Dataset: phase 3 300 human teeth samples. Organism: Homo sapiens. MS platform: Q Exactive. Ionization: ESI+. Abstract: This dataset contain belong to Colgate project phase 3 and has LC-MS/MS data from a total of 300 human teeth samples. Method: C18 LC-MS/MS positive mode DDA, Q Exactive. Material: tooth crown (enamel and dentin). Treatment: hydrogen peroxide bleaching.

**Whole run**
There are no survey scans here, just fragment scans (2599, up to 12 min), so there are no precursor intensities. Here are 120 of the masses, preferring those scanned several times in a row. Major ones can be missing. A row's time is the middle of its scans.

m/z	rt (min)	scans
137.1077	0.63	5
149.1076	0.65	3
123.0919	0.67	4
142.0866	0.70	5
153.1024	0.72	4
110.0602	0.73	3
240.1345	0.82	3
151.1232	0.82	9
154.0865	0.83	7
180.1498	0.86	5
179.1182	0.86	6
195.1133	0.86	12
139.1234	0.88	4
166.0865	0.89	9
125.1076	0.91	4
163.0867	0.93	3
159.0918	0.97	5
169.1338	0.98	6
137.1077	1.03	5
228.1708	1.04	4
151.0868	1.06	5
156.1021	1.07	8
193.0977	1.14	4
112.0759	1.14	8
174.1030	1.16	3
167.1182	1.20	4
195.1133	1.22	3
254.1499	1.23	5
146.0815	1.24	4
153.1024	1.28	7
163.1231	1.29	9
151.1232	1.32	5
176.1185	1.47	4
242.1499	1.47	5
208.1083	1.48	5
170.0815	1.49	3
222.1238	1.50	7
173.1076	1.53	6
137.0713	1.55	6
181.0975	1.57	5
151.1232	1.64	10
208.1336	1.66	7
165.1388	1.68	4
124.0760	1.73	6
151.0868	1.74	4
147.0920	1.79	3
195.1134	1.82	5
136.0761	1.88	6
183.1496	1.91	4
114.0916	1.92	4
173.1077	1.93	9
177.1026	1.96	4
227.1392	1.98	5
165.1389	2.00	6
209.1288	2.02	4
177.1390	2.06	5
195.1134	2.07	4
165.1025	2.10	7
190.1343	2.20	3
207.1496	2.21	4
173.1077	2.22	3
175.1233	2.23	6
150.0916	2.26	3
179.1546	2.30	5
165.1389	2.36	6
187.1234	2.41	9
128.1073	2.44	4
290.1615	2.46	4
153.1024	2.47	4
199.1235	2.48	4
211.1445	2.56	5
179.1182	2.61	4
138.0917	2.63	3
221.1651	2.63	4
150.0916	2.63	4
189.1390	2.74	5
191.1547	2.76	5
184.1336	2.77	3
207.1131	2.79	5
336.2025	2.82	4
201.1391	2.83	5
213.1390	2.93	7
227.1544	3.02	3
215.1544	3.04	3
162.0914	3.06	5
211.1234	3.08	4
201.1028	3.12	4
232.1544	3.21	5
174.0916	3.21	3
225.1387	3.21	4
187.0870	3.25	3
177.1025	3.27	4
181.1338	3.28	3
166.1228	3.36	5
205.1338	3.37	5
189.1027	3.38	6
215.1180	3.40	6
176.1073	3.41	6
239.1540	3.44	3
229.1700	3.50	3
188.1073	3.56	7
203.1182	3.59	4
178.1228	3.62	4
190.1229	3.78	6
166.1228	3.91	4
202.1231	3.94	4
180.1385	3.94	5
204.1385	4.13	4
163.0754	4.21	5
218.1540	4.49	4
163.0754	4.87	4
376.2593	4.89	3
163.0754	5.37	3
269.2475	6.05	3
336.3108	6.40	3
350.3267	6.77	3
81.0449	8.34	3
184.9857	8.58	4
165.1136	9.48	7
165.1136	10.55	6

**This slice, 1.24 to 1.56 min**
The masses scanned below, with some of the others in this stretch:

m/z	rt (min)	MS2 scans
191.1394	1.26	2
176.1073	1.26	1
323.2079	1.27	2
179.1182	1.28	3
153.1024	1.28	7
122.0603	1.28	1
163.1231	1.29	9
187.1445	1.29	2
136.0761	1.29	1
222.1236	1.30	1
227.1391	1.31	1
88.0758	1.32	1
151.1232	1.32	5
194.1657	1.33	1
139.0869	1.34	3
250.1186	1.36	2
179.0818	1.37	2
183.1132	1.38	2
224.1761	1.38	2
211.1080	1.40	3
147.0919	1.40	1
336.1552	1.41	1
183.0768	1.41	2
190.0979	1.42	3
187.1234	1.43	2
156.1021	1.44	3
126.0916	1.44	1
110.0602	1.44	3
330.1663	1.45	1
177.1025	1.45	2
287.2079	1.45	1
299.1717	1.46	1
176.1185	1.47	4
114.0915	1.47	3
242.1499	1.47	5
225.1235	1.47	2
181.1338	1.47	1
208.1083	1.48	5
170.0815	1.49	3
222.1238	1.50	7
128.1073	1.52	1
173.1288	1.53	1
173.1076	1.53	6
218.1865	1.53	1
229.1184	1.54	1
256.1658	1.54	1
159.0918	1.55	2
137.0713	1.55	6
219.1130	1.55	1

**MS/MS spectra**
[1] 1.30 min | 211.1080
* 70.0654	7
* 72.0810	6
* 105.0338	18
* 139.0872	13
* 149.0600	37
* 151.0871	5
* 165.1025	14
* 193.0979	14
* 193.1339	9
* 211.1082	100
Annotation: Fragments: 149.0600 C9H9O2+, 105.0338 C7H5O+. C10H15N2O3+; most likely C10H14N2O3 as [M+H]+. No structure assigned. (p = 0.72)

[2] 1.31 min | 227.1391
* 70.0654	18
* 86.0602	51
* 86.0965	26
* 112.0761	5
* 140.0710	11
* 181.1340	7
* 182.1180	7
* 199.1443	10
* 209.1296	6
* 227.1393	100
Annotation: Precursor loses H2O to 209.1296, CO to 199.1443, CH3NO to 182.1180, CH2O2 to 181.1340. Assigned ions: 86.0965 C5H12N+, 86.0602 C4H8NO+. Tentatively cyclo(L-Leu-L-4-Hyp), CC(C)CC1NC(=O)C2CC(O)CN2C1=O or a related isomer (C11H18N2O3, [M+H]+). (p = 0.56).
Candidates for C11H18N2O3 [M+H]+, with the chance of each: cyclo(L-Leu-L-4-Hyp), CC(C)CC1NC(=O)C2CC(O)CN2C1=O 0.19; CC(C)CC1NC(=O)C2C(O)CCN2C1=O 0.09; CCC(C)C1NC(=O)C2CC(O)CN2C1=O 0.04; none of these 0.68

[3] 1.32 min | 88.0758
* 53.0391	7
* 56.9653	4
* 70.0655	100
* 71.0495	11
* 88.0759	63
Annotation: Assigned product ions: 71.0495 C4H7O+, 70.0655 C4H8N+. C4H10NO+; most likely C4H9NO as [M+H]+. No structure assigned. (p = 0.86).
Candidates for C4H9NO [M+H]+, with the chance of each: 3-aminobut-3-en-2-ol, C=C(N)C(C)O 0.12; 1-aminobut-3-en-1-ol, C=CCC(N)O 0.04; 2-methylazetidin-2-ol, CC1(O)CCN1 0.04; none of these 0.80

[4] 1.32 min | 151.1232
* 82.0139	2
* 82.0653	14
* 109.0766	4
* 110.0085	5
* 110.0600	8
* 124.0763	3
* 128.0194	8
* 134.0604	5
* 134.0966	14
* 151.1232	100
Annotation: Fragments: 134.0966 C9H12N+, 109.0766 C6H9N2+, 82.0653 C5H8N+. Ion formula C9H15N2+; adduct and structure open. (p = 0.97)

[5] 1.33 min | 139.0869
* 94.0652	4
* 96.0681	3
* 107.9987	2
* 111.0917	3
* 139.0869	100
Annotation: Peaks explained: 111.0917 C6H11N2+, 94.0652 C6H8N+. Ion formula C7H11N2O+; adduct and structure open. (p = 0.99)

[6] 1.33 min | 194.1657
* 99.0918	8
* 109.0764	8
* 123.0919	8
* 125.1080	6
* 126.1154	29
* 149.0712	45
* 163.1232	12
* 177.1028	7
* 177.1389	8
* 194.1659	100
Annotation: Precursor loses NH3 to 177.1389, CH5N to 163.1232. Best ion formula, uncertain: C11H20N3+. This spectrum alone may not be enough to confirm it. (p = 0.59)

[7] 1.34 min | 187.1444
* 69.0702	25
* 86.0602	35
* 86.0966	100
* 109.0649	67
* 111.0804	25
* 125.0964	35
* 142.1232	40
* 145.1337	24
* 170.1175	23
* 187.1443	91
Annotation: Fragment formulas: 142.1232 C8H16NO+, 109.0649 C7H9O+, 86.0966 C5H12N+. Ion formula C9H19N2O2+; adduct and structure open. (p = 0.96)

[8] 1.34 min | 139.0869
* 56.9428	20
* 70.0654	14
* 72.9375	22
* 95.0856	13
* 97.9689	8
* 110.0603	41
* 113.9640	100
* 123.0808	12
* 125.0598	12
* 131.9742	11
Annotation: Best ion formula, uncertain: C7H11N2O+. This scan alone may not settle the call. Much of the strong signal is not assigned to this ion.

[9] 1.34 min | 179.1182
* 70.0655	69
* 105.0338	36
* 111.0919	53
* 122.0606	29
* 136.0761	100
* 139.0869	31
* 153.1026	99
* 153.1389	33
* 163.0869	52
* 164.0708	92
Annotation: Fragment formulas: 153.1026 C8H13N2O+, 136.0761 C8H10NO+, 70.0655 C4H8N+. Best ion formula, uncertain: C10H15N2O+. (p = 0.75)

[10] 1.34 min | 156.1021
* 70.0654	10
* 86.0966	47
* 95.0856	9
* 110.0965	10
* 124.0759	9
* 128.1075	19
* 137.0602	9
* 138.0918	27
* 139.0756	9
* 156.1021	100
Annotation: Fragments: 138.0918 C8H12NO+, 128.1075 C7H14NO+, 86.0966 C5H12N+. Ion formula C8H14NO2+; adduct and structure open. (p = 1.00)

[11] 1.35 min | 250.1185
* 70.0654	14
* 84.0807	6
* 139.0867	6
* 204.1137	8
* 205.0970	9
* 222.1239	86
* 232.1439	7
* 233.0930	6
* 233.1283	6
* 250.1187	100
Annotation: Ion formula C12H16N3O3+; adduct and structure open. (p = 0.99)

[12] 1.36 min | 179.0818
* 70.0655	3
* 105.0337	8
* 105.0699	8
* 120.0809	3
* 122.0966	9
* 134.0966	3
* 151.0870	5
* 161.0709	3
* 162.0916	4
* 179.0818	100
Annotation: Precursor loses H2O to 161.0709, CO to 151.0870. Fragment formulas: 151.0870 C8H11N2O+, 105.0699 C8H9+, 105.0337 C7H5O+. Best ion formula, uncertain: C9H11N2O2+. (p = 0.82)

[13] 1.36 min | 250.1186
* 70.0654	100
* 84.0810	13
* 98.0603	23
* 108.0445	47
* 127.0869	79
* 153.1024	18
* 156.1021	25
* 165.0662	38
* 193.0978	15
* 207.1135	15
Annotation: Precursor loses HNCO to 207.1135. Ion formula C12H16N3O3+; adduct and structure open. This scan alone may not settle the call. (p = 0.97)

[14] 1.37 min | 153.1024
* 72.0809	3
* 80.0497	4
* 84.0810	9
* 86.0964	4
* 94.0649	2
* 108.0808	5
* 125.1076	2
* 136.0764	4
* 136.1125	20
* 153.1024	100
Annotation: Precursor loses NH3 to 136.0764, CO to 125.1076, CH3NO to 108.0808. Assigned product ions: 108.0808 C7H10N+, 86.0964 C5H12N+, 84.0810 C5H10N+, 80.0497 C5H6N+. C8H13N2O+; most likely C8H12N2O as [M+H]+. No structure assigned. (p = 0.86)

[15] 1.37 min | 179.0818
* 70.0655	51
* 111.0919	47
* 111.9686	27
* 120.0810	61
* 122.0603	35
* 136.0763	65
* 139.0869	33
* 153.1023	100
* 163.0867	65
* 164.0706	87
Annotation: Precursor loses HNCO to 136.0763. Best ion formula, uncertain: C9H11N2O2+. This scan alone may not settle the call. (p = 0.80)

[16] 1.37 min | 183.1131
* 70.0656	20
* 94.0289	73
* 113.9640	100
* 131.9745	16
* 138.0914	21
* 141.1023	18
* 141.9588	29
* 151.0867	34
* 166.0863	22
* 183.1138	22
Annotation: Precursor loses NH3 to 166.0863, CH4O to 151.0867, C2H2O to 141.1023, CH3NO to 138.0914. C9H15N2O2+; most likely C9H14N2O2 as [M+H]+. No structure assigned. This scan alone may not settle the call. (p = 0.78)

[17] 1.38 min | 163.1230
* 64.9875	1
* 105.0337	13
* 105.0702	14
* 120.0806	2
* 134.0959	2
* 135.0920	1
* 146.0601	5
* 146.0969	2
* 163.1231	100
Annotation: Precursor loses NH3 to 146.0969. Fragments: 146.0969 C10H12N+, 134.0959 C9H12N+, 120.0806 C8H10N+, 105.0702 C8H9+. Best ion formula, uncertain: C10H15N2+. (p = 0.69)

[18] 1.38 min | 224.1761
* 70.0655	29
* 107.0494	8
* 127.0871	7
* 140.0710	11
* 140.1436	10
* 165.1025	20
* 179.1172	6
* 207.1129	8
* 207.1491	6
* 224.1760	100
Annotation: Precursor loses NH3 to 207.1491, C3H9N to 165.1025. Assigned ions: 165.1025 C9H13N2O+, 140.1436 C9H18N+, 70.0655 C4H8N+. Best ion formula, uncertain: C12H22N3O+. (p = 0.72)

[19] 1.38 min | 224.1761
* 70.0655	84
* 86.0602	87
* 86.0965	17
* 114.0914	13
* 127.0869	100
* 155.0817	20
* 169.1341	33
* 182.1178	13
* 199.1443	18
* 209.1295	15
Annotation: Peaks explained: 169.1341 C9H17N2O+, 127.0869 C6H11N2O+, 114.0914 C6H12NO+, 86.0965 C5H12N+, 86.0602 C4H8NO+, 70.0655 C4H8N+. Best ion formula, uncertain: C12H22N3O+. (p = 0.56)

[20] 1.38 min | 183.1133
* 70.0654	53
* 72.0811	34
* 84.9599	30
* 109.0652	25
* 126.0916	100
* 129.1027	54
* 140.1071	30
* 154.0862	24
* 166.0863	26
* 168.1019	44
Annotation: Precursor loses NH3 to 166.0863, HNCO to 140.1071. Assigned ions: 129.1027 C6H13N2O+, 126.0916 C7H12NO+, 70.0654 C4H8N+. Best ion formula, uncertain: C9H15N2O2+. (p = 0.52)

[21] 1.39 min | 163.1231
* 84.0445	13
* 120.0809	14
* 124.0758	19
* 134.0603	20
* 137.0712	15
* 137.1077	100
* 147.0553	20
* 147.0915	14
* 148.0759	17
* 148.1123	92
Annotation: Fragments: 137.1077 C8H13N2+, 120.0809 C8H10N+. Ion formula C10H15N2+; adduct and structure open.

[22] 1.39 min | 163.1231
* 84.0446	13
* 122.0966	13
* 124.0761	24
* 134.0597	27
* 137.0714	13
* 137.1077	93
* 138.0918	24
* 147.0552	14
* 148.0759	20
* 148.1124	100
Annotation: Fragment formulas: 137.1077 C8H13N2+, 122.0966 C8H12N+. Ion formula C10H15N2+; adduct and structure open.

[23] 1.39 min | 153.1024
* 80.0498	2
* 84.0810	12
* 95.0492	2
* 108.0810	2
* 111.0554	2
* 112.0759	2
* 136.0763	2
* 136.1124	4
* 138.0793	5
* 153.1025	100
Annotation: Fragment formulas: 136.0763 C8H10NO+, 112.0759 C6H10NO+, 108.0810 C7H10N+, 84.0810 C5H10N+. Ion formula C8H13N2O+; adduct and structure open. (p = 1.00)

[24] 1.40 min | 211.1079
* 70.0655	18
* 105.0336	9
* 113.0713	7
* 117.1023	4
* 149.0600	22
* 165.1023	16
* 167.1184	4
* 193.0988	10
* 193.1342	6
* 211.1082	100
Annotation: Fragment formulas: 165.1023 C9H13N2O+, 149.0600 C9H9O2+, 70.0655 C4H8N+. C10H15N2O3+; most likely C10H14N2O3 as [M+H]+. No structure assigned. (p = 0.75).
Candidates for C10H14N2O3 [M+H]+, with the chance of each: Cyclic-Pro-hyp, O=C1C2CC(O)CN2C(=O)C2CCCN12 0.04; 3-methyl-2-(1H-pyrrole-2-carbonylamino)butanoic acid, CC(C)C(NC(=O)c1ccc[nH]1)C(=O)O 0.04; Pelopurin A, O=C1C2CCCN2C(=O)C2(O)CCCN12 0.03; none of these 0.89

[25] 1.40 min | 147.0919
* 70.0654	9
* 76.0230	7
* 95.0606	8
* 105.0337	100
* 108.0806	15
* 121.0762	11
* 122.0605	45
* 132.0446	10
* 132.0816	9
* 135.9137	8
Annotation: Best ion formula, uncertain: C9H11N2+. Another ion of the same compound would help confirm this. Much of the strong signal is not assigned to this ion.

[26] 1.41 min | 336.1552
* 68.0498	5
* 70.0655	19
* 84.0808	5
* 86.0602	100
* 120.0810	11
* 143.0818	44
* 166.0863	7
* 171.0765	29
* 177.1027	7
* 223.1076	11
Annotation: Peaks explained: 171.0765 C7H11N2O3+, 143.0818 C6H11N2O2+, 86.0602 C4H8NO+, 70.0655 C4H8N+. C16H22N3O5+; most likely C16H21N3O5 as [M+H]+. No structure assigned. (p = 0.99).
Candidates for C16H21N3O5 [M+H]+, with the chance of each: O=C(CNC(=O)C1CC(O)CN1)NC(Cc1ccccc1)C(=O)O (in silico) 0.22; none of these 0.78

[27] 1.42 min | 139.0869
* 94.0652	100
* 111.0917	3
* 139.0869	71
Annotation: Ion formula C7H11N2O+; adduct and structure open. (p = 0.95)

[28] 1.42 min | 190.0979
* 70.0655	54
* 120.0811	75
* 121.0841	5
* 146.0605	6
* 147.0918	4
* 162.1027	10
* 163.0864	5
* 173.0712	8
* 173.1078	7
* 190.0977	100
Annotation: Assigned product ions: 173.0712 C10H9N2O+, 163.0864 C9H11N2O+, 162.1027 C9H12N3+, 146.0605 C9H8NO+, 120.0811 C8H10N+, 70.0655 C4H8N+. Ion formula C10H12N3O+; adduct and structure open. (p = 0.90)

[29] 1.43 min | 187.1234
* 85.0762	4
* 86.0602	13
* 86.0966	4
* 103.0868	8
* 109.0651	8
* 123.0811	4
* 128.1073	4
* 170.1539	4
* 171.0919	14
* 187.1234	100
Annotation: Best ion formula, uncertain: C12H15N2+. This spectrum alone may not be enough to confirm it.

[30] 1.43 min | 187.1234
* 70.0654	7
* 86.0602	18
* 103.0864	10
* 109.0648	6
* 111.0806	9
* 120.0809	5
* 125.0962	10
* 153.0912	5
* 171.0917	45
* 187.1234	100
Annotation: Best ion formula, uncertain: C12H15N2+. This spectrum alone may not be enough to confirm it. (p = 0.56)

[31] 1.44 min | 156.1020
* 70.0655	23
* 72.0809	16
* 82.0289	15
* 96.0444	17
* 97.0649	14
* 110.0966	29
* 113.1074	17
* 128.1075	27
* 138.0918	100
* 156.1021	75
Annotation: Fragment formulas: 138.0918 C8H12NO+, 110.0966 C7H12N+. Ion formula C8H14NO2+; adduct and structure open. (p = 1.00)

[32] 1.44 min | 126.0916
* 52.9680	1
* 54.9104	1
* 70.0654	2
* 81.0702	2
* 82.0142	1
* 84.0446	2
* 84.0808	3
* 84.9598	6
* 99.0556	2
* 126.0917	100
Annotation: Precursor loses C2H2O to 84.0808, C3H6 to 84.0446, CH3NO to 81.0702. Best ion formula, uncertain: C7H12NO+.

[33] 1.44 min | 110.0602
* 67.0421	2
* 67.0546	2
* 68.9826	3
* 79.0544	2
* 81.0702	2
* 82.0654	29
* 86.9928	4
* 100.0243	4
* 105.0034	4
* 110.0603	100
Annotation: Assigned product ions: 82.0654 C5H8N+, 67.0546 C5H7+. Ion formula C6H8NO+; adduct and structure open. (p = 1.00)

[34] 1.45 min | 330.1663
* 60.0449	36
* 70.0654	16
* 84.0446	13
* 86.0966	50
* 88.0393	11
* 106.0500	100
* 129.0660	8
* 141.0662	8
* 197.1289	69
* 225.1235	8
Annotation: Fragment formulas: 197.1289 C10H17N2O2+, 106.0500 C3H8NO3+, 86.0966 C5H12N+. Ion formula C14H24N3O6+; adduct and structure open. (p = 1.00). Class: Carboxylic acids and derivatives.
Candidates, with the chance of each: Glu-Leu-Ser, CC(C)CC(NC(=O)C(N)CCC(=O)O)C(=O)NC(CO)C(=O)O as [M+H-H2O]+ 0.12; CC(C)CC(NC(=O)C1CCC(=O)N1)C(=O)NC(CO)C(=O)O as [M+H]+ (in silico) 0.07; Glu-Ile-Ser, CCC(C)C(NC(=O)C(N)CCC(=O)O)C(=O)NC(CO)C(=O)O as [M+H-H2O]+ 0.04; none of these 0.77

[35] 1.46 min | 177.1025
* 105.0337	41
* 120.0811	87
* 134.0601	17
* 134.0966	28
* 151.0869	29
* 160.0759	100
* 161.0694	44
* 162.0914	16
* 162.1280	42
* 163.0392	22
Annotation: Precursor loses NH3 to 160.0759, HNCO to 134.0966. Peaks explained: 160.0759 C10H10NO+, 151.0869 C8H11N2O+, 120.0811 C8H10N+, 105.0337 C7H5O+. Best ion formula, uncertain: C10H13N2O+. (p = 0.81)

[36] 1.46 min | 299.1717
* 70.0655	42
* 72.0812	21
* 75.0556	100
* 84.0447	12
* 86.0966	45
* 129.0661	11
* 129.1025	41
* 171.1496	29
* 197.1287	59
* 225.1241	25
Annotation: Fragment formulas: 197.1287 C10H17N2O2+, 75.0556 C2H7N2O+. C13H23N4O4+; most likely C13H22N4O4 as [M+H]+. No structure assigned. (p = 0.81)

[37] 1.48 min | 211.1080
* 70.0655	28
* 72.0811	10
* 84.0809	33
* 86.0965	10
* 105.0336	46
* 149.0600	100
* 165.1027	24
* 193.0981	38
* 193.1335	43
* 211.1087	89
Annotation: Ion formula C10H15N2O3+; adduct and structure open. (p = 0.99)

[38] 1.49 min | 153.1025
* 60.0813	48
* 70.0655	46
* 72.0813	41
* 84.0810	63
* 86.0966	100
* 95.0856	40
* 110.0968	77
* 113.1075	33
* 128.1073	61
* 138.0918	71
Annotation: Ion formula C8H13N2O+; adduct and structure open. (p = 0.98)

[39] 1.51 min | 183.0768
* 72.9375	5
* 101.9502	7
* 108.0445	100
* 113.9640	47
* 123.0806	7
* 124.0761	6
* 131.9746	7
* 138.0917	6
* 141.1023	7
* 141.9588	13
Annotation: Precursor loses C2H5NO2 to 108.0445. Assigned product ions: 124.0761 C7H10NO+, 108.0445 C6H6NO+. C8H11N2O3+; most likely C8H10N2O3 as [M+H]+. No structure assigned. (p = 0.87)

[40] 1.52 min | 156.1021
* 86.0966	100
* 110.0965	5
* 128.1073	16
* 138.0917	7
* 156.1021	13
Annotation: Fragments: 128.1073 C7H14NO+, 86.0966 C5H12N+. Ion formula C8H14NO2+; adduct and structure open. (p = 1.00)

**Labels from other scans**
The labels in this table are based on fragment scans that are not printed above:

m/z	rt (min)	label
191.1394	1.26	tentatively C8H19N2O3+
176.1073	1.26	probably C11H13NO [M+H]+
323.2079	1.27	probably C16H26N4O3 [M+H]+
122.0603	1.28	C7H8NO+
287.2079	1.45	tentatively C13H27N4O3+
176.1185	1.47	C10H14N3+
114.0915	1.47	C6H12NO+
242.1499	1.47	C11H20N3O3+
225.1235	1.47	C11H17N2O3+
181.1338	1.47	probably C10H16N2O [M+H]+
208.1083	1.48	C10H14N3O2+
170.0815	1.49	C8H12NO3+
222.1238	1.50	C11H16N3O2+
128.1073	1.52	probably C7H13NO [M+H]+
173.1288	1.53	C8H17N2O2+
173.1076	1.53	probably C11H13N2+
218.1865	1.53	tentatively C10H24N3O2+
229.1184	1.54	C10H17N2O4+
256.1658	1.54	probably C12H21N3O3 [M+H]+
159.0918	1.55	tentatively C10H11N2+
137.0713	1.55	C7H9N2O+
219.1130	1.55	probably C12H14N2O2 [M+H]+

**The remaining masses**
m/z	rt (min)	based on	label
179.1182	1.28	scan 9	tentatively C10H15N2O+
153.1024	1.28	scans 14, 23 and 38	probably C8H12N2O [M+H]+
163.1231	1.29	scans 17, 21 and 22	tentatively C10H15N2+
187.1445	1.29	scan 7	C9H19N2O2+
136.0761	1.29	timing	probably [M+H-NH3]+ of the molecule that gives 153.1024 (C8H12N2O)
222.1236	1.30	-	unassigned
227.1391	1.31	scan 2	tentatively cyclo(L-Leu-L-4-Hyp) or an isomer, C11H18N2O3 [M+H]+
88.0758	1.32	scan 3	probably C4H9NO [M+H]+
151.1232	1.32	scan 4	C9H15N2+
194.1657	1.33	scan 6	tentatively C11H20N3+
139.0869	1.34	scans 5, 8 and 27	C7H11N2O+
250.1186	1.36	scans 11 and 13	C12H16N3O3+
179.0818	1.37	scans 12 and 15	tentatively C9H11N2O2+
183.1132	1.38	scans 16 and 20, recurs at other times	probably C9H14N2O2 [M+H]+ (perhaps background, or a peak's tail)
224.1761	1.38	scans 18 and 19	tentatively C12H22N3O+
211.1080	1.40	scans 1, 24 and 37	probably C10H14N2O3 [M+H]+
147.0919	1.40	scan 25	tentatively C9H11N2+ (the spectrum may be mixed)
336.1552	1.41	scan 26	probably C16H21N3O5 [M+H]+
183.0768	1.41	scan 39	probably C8H10N2O3 [M+H]+
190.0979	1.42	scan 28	C10H12N3O+
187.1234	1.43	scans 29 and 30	tentatively C12H15N2+
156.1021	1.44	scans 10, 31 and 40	C8H14NO2+
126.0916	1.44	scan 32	tentatively C7H12NO+
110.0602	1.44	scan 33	C6H8NO+
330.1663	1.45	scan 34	C14H24N3O6+
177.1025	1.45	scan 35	tentatively C10H13N2O+
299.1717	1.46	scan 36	probably C13H22N4O4 [M+H]+

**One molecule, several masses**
- At 1.28 min, 2 masses probably come from one molecule, C8H12N2O: 153.1024 [M+H]+ and 136.0761 [M+H-NH3]+.